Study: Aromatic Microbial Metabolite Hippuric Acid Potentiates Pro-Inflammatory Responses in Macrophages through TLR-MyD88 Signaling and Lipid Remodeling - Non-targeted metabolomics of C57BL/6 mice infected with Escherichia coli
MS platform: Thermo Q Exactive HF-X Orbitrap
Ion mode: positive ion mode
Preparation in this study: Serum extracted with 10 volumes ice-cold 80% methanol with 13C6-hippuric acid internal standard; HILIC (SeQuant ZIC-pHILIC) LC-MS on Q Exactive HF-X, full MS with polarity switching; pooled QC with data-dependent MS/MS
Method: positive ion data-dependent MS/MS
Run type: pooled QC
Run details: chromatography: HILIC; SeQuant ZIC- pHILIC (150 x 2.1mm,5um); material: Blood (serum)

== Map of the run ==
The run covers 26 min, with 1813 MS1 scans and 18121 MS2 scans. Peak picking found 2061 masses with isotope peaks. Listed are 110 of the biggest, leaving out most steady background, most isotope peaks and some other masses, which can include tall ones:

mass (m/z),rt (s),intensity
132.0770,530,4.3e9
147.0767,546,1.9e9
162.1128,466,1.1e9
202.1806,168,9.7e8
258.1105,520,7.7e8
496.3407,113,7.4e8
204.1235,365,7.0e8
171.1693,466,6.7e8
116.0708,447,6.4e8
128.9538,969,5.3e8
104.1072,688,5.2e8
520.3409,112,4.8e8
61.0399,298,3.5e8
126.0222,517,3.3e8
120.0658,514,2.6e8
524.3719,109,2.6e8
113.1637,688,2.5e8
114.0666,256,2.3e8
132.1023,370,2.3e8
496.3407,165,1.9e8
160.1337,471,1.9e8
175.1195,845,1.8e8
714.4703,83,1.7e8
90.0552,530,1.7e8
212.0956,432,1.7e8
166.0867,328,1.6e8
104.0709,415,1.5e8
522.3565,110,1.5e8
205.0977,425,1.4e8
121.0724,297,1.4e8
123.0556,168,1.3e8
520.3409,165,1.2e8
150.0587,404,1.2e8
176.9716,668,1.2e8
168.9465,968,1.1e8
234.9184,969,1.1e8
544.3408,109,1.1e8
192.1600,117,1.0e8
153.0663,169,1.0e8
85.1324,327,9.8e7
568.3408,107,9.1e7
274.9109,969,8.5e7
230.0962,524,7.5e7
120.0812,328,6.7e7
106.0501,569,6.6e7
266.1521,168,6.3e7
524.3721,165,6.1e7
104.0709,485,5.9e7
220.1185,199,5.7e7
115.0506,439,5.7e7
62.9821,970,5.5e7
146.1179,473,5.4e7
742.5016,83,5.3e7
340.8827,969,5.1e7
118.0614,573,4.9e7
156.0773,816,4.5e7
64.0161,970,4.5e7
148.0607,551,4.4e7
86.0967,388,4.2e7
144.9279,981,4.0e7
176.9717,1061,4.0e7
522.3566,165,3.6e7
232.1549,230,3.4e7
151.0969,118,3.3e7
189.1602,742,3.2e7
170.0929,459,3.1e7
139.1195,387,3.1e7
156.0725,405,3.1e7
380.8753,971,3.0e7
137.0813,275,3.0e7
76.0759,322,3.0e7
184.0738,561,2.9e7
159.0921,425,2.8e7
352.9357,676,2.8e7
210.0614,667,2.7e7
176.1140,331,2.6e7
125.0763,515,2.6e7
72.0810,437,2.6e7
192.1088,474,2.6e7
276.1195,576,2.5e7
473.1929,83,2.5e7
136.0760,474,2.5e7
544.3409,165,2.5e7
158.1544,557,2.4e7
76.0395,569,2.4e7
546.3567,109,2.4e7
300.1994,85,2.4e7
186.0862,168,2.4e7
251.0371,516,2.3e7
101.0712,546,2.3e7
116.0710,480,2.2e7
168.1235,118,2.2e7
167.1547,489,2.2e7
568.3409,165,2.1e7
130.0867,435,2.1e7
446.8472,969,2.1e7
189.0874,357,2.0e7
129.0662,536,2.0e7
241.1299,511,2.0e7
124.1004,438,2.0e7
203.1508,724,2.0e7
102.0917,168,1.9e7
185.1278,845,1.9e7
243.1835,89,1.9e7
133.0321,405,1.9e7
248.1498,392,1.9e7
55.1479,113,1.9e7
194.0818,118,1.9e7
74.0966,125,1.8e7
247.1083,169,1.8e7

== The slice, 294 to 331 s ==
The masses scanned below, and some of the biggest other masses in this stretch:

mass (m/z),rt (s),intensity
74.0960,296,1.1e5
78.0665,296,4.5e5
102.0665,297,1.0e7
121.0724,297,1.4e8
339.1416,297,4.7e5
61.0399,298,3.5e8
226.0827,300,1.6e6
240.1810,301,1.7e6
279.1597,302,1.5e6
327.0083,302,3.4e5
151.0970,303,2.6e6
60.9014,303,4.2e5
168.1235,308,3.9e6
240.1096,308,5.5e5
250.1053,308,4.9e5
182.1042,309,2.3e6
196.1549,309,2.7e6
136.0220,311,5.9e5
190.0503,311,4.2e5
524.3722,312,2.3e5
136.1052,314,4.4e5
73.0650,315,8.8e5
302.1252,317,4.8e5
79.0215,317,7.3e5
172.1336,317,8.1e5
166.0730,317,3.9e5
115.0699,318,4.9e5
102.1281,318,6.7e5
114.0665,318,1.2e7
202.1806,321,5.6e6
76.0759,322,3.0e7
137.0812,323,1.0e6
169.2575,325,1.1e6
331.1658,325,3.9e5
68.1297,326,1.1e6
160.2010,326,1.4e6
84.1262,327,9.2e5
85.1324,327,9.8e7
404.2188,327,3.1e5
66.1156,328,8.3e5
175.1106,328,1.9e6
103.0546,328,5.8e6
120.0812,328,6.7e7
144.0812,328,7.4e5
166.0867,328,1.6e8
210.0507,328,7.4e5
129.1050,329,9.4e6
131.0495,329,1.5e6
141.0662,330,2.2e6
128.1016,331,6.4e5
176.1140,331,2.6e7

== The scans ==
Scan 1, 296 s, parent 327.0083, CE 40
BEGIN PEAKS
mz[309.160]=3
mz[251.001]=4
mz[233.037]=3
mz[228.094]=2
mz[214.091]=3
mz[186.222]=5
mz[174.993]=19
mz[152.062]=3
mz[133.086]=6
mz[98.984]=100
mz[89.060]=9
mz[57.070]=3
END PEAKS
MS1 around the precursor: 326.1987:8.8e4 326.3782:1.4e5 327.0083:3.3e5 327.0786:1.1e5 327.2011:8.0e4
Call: Ion formula C9H19Cl3O4P+; adduct and structure open. Class: Organic phosphoric acids and derivatives.
Chance of each structure for C9H18Cl3O4P [M+H]+:
  Tris(1-chloro-2-propyl)phosphate, CC(CCl)OP(=O)(OC(C)CCl)OC(C)CCl (0.28)
  bis(1-chloropropan-2-yl) 2-chloropropyl phosphate, CC(Cl)COP(=O)(OC(C)CCl)OC(C)CCl (0.05)
  Tris(2-chloropropyl) phosphate, CC(Cl)COP(=O)(OCC(C)Cl)OCC(C)Cl (0.04)
  other (0.63)

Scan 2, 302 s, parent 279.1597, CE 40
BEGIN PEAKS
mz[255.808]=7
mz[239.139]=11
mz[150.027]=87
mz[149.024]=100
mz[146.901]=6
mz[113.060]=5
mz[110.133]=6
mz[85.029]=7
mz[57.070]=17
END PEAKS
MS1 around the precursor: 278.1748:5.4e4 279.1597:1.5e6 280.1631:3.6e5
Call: C16H23O4+; most likely C16H22O4 as [M+H]+. No structure assigned. Class: Benzene and substituted derivatives.
Fragment ions:
  149.024: C8H5O3+
  113.060: C6H9O2+
  85.029: C4H5O2+
  57.070: C4H9+

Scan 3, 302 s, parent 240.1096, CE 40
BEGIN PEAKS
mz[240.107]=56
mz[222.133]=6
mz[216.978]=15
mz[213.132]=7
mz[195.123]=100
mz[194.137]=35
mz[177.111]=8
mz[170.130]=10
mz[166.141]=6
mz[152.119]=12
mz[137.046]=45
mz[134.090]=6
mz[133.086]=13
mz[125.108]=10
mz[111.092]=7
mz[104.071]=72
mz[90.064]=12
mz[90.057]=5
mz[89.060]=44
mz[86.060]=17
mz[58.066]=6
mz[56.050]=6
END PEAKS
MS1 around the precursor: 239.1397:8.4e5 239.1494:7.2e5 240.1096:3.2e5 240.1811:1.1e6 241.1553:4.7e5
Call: Low-mass fragments fit 137.046 C5H5N4O+, 133.086 C6H13O3+, 125.108 C7H13N2+, 111.092 C6H11N2+, 104.071 C4H10NO2+, 89.060 C4H9O2+, 86.060 C4H8NO+, 58.066 C3H8N+, 56.050 C3H6N+. Often a marker: 89.060 (polyethylene glycol unit); isomers are possible. Formula: undetermined. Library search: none. The spectrum may be mixed.

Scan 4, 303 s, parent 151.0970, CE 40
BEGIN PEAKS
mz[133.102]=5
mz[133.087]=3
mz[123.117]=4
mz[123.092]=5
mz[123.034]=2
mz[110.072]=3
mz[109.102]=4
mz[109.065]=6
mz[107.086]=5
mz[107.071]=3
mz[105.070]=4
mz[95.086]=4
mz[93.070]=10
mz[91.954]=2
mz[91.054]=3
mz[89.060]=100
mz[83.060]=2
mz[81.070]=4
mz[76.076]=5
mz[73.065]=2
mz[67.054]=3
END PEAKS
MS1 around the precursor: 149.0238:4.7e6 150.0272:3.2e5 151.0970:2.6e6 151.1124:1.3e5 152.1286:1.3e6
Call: Tentatively Triethylene glycol, OCCOCCOCCO or a related isomer (C6H14O4, [M+H]+). Class: Organooxygen compounds.
Chance of each structure for C6H14O4 [M+H]+:
  Triethylene glycol, OCCOCCOCCO (0.46)
  other (0.54)
Fragment ions:
  89.060: C4H9O2+

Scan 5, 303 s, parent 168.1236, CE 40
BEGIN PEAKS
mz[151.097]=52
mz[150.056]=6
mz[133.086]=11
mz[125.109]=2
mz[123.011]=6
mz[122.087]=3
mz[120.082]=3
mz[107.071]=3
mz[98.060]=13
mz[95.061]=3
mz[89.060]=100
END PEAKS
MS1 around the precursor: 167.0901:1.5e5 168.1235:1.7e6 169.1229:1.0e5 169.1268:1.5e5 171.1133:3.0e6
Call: Tentatively Triethylene glycol, OCCOCCOCCO or a related isomer (C6H14O4, [M+NH4]+). Class: Organooxygen compounds.
Chance of each structure for C6H14O4 [M+NH4]+:
  Triethylene glycol, OCCOCCOCCO (0.49)
  other (0.51)
Fragment ions:
  151.097: C6H15O4+
  133.086: C6H13O3+
  89.060: C4H9O2+

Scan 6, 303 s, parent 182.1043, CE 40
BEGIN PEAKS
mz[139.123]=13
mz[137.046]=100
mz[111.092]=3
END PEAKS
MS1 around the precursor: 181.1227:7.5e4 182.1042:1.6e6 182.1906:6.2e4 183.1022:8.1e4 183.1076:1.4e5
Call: C7H12N5O+; most likely C7H11N5O as [M+H]+. No structure assigned.
Fragment ions:
  137.046: C5H5N4O+

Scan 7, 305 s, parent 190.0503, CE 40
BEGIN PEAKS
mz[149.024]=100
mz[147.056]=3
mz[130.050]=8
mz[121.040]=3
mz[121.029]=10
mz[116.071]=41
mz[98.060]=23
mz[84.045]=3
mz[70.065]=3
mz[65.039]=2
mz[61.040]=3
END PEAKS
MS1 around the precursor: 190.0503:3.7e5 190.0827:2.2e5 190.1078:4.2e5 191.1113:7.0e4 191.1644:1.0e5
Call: Tentative composition C10H8NO3+. The spectrum may be mixed.
Fragment ions:
  149.024: C8H5O3+
  121.029: C7H5O2+

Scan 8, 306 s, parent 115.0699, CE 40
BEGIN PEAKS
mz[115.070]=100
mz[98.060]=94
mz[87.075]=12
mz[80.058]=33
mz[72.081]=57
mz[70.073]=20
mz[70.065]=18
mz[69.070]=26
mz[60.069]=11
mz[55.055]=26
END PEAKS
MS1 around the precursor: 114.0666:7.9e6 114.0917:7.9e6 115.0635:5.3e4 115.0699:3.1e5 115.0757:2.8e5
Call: Tentative composition C4H8N3O+. What was isolated is the M+1 isotope of that ion. The spectrum may be mixed.

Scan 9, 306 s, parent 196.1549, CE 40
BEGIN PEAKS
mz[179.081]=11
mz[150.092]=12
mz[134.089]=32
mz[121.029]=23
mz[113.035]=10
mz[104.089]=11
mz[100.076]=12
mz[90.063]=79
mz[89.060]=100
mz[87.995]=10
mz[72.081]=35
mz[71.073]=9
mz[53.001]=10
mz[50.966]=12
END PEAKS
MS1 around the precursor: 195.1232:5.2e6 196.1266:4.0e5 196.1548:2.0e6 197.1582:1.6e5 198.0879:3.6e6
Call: Formula: undetermined. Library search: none.

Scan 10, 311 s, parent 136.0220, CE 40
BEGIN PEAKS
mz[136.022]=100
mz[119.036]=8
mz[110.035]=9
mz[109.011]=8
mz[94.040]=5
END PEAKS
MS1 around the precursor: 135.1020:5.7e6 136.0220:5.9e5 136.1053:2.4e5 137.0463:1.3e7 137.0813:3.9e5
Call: Tentative composition C7H6NS+.

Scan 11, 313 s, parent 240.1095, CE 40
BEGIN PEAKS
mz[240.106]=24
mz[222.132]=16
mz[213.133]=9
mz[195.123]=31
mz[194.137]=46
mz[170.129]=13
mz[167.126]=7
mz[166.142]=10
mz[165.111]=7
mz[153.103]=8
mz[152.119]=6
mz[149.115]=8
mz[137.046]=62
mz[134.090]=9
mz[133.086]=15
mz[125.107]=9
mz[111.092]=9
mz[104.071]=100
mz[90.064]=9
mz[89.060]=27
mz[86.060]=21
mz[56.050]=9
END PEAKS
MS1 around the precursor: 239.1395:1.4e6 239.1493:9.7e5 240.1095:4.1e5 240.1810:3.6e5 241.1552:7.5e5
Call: Tentative composition C9H14N5O3+. The spectrum may be mixed.
Fragment ions:
  153.103: C8H13N2O+
  152.119: C8H14N3+
  137.046: C5H5N4O+
  125.107: C7H13N2+
  111.092: C6H11N2+
  104.071: C4H10NO2+
  89.060: C4H9O2+
  86.060: C4H8NO+
  56.050: C3H6N+

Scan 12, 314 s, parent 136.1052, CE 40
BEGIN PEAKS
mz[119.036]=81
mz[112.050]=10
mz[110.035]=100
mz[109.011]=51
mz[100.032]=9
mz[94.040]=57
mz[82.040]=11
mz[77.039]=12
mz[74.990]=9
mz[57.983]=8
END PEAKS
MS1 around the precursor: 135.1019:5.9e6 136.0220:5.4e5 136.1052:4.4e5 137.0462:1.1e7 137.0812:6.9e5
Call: Tentative composition C6H15O3+. What was isolated is the M+1 isotope of that ion. The spectrum may be mixed.

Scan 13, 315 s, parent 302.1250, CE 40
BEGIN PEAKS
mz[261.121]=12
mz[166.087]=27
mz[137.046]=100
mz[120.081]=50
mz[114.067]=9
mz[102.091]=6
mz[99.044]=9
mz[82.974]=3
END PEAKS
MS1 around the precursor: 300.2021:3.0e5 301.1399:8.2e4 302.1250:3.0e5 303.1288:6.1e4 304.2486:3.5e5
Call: Low-mass fragments fit 166.087 C9H12NO2+, 137.046 C5H5N4O+, 120.081 C8H10N+, 114.067 C4H8N3O+, 102.091 C5H12NO+, 99.044 C5H7O2+. Often a marker: 120.081 (phenylalanine immonium); isomers are possible. Candidate ion formulas, none certain: C14H16N5O3+, score 0.50. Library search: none.

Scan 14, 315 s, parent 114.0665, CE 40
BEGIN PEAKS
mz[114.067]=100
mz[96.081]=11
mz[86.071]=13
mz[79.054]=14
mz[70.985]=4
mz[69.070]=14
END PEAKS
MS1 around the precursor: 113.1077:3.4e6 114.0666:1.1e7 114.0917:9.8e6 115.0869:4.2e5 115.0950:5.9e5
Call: Ion formula C4H8N3O+; adduct and structure open. This scan alone may not settle the call.

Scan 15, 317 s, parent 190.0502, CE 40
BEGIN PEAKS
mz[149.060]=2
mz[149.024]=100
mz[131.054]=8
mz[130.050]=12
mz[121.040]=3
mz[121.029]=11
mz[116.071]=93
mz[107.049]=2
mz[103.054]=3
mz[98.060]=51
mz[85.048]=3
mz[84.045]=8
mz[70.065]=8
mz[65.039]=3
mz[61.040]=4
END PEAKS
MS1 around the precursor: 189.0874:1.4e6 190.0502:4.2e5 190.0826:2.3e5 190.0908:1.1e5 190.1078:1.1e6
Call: Tentative composition C10H8NO3+. The spectrum may be mixed.

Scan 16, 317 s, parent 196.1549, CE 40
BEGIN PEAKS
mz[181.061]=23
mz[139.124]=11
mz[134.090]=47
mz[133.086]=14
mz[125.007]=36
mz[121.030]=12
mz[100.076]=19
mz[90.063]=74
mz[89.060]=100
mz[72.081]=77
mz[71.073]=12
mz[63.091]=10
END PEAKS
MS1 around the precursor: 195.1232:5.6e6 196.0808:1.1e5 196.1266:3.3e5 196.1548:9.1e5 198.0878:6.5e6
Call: Tentative composition C8H22NO4+. The call may need more than this one scan.
Fragment ions:
  133.086: C6H13O3+
  89.060: C4H9O2+

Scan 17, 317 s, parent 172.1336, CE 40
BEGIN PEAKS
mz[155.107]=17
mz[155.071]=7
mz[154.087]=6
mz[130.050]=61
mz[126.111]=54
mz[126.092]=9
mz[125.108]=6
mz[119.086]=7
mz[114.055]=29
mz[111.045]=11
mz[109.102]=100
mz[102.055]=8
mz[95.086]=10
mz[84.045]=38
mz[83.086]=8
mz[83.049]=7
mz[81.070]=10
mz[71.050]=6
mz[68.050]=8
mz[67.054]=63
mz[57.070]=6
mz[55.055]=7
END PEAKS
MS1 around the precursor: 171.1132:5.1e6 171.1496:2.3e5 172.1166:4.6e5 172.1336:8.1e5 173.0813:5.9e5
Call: Tentative composition C9H18NO2+. This scan alone may not settle the call. The spectrum may be mixed.
Fragment ions:
  155.107: C9H15O2+
  126.092: C7H12NO+
  119.086: C9H11+
  114.055: C5H8NO2+
  109.102: C8H13+
  102.055: C4H8NO2+
  95.086: C7H11+
  84.045: C4H6NO+
  83.086: C6H11+
  83.049: C5H7O+
  81.070: C6H9+
  71.050: C4H7O+
  68.050: C4H6N+
  67.054: C5H7+
  57.070: C4H9+
  55.055: C4H7+

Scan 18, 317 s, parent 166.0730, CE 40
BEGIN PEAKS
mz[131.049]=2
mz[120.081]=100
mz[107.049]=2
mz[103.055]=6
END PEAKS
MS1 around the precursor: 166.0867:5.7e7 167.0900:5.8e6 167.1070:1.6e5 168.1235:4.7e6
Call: Tentative composition C6H8N5O+. Much of the strong signal is not assigned to this ion. The spectrum may be mixed.

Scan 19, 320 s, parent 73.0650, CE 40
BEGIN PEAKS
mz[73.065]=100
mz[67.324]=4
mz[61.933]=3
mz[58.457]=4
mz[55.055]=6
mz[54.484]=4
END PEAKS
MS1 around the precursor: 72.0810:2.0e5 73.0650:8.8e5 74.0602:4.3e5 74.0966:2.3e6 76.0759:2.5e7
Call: Ion formula C4H9O+; adduct and structure open. This scan alone may not settle the call.

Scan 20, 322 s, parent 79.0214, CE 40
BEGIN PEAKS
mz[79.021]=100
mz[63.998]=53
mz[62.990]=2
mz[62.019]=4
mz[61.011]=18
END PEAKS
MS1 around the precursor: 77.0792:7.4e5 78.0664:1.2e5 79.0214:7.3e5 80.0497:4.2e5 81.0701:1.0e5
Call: Likely Dimethyl sulfoxide, C[S+](C)[O-] or a close isomer (C2H6OS, [M+H]+).
Chance of each structure for C2H6OS [M+H]+:
  Dimethyl sulfoxide, C[S+](C)[O-] (0.45)
  other (0.55)
Fragment ions:
  79.021: C2H7OS+ (precursor)
  61.011: C2H5S+

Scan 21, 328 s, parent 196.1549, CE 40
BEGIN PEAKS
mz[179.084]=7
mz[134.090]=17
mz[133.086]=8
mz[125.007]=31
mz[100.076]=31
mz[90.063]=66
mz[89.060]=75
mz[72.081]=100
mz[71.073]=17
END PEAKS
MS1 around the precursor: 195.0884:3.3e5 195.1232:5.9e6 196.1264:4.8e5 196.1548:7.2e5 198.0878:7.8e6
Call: Tentative composition C8H22NO4+. The call may need more than this one scan.
Fragment ions:
  133.086: C6H13O3+
  89.060: C4H9O2+

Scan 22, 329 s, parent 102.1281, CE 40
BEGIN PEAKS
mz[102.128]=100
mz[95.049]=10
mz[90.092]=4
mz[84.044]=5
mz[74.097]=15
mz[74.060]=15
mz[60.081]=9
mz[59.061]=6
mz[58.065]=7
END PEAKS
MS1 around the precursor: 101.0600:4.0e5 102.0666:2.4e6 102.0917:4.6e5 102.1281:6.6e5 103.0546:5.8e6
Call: Ion formula C6H16N+; adduct and structure open. The spectrum may be mixed.

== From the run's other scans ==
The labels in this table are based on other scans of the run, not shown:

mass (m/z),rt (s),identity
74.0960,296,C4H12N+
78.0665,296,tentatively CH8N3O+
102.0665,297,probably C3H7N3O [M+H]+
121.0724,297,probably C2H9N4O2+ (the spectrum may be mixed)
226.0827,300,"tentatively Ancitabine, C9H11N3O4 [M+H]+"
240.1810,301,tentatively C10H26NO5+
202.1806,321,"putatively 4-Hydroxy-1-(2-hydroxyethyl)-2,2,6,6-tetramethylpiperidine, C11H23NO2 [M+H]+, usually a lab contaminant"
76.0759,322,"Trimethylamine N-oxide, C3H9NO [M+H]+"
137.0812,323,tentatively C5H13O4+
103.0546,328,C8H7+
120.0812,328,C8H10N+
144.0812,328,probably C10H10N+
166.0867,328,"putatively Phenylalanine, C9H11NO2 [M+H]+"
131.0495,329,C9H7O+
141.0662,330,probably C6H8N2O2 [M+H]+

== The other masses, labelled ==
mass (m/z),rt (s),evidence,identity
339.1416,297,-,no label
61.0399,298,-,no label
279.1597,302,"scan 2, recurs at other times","probably C16H22O4 [M+H]+ (perhaps background, or a peak's tail)"
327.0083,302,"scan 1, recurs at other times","C9H19Cl3O4P+ (perhaps background, or a peak's tail)"
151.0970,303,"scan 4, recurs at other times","tentatively Triethylene glycol or an isomer, C6H14O4 [M+H]+, usually a lab contaminant (perhaps background, or a peak's tail)"
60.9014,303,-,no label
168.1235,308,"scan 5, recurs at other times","tentatively Triethylene glycol or an isomer, C6H14O4 [M+NH4]+, usually a lab contaminant (perhaps background, or a peak's tail)"
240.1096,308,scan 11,tentatively C9H14N5O3+ (the spectrum may be mixed)
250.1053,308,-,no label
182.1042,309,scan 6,probably C7H11N5O [M+H]+
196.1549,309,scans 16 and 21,tentatively C8H22NO4+
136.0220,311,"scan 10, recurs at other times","tentatively C7H6NS+ (perhaps background, or a peak's tail)"
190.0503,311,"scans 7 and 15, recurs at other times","tentatively C10H8NO3+ (the spectrum may be mixed) (perhaps background, or a peak's tail)"
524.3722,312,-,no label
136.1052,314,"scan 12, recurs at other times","perhaps an isotope peak of C6H15O3+ (perhaps background, or a peak's tail)"
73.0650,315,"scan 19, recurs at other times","probably C4H9O+ (perhaps background, or a peak's tail)"
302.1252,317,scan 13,no label
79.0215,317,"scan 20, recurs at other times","likely Dimethyl sulfoxide or an isomer, C2H6OS [M+H]+, usually a lab contaminant (perhaps background, or a peak's tail)"
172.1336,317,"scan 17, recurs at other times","tentatively C9H18NO2+ (the spectrum may be mixed) (perhaps background, or a peak's tail)"
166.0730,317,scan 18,tentatively C6H8N5O+ (the spectrum may be mixed)
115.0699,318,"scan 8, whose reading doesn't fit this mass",no label
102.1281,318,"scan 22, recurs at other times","probably C6H16N+ (the spectrum may be mixed) (perhaps background, or a peak's tail)"
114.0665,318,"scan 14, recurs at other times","probably C4H8N3O+ (perhaps background, or a peak's tail)"
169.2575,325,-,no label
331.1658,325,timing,probably [2M+H]+ of the molecule that gives 166.0867 (putatively Phenylalanine)
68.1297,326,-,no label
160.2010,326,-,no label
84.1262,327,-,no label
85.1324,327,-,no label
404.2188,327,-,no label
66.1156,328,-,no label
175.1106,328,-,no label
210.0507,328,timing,probably [M+2Na-H]+ of the molecule that gives 166.0867 (putatively Phenylalanine)
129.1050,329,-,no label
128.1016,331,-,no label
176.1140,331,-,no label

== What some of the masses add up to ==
- At 328 s, 3 masses probably come from one molecule, putatively Phenylalanine (C9H11NO2): 166.0867 [M+H]+, 210.0507 [M+2Na-H]+ and 331.1658 [2M+H]+.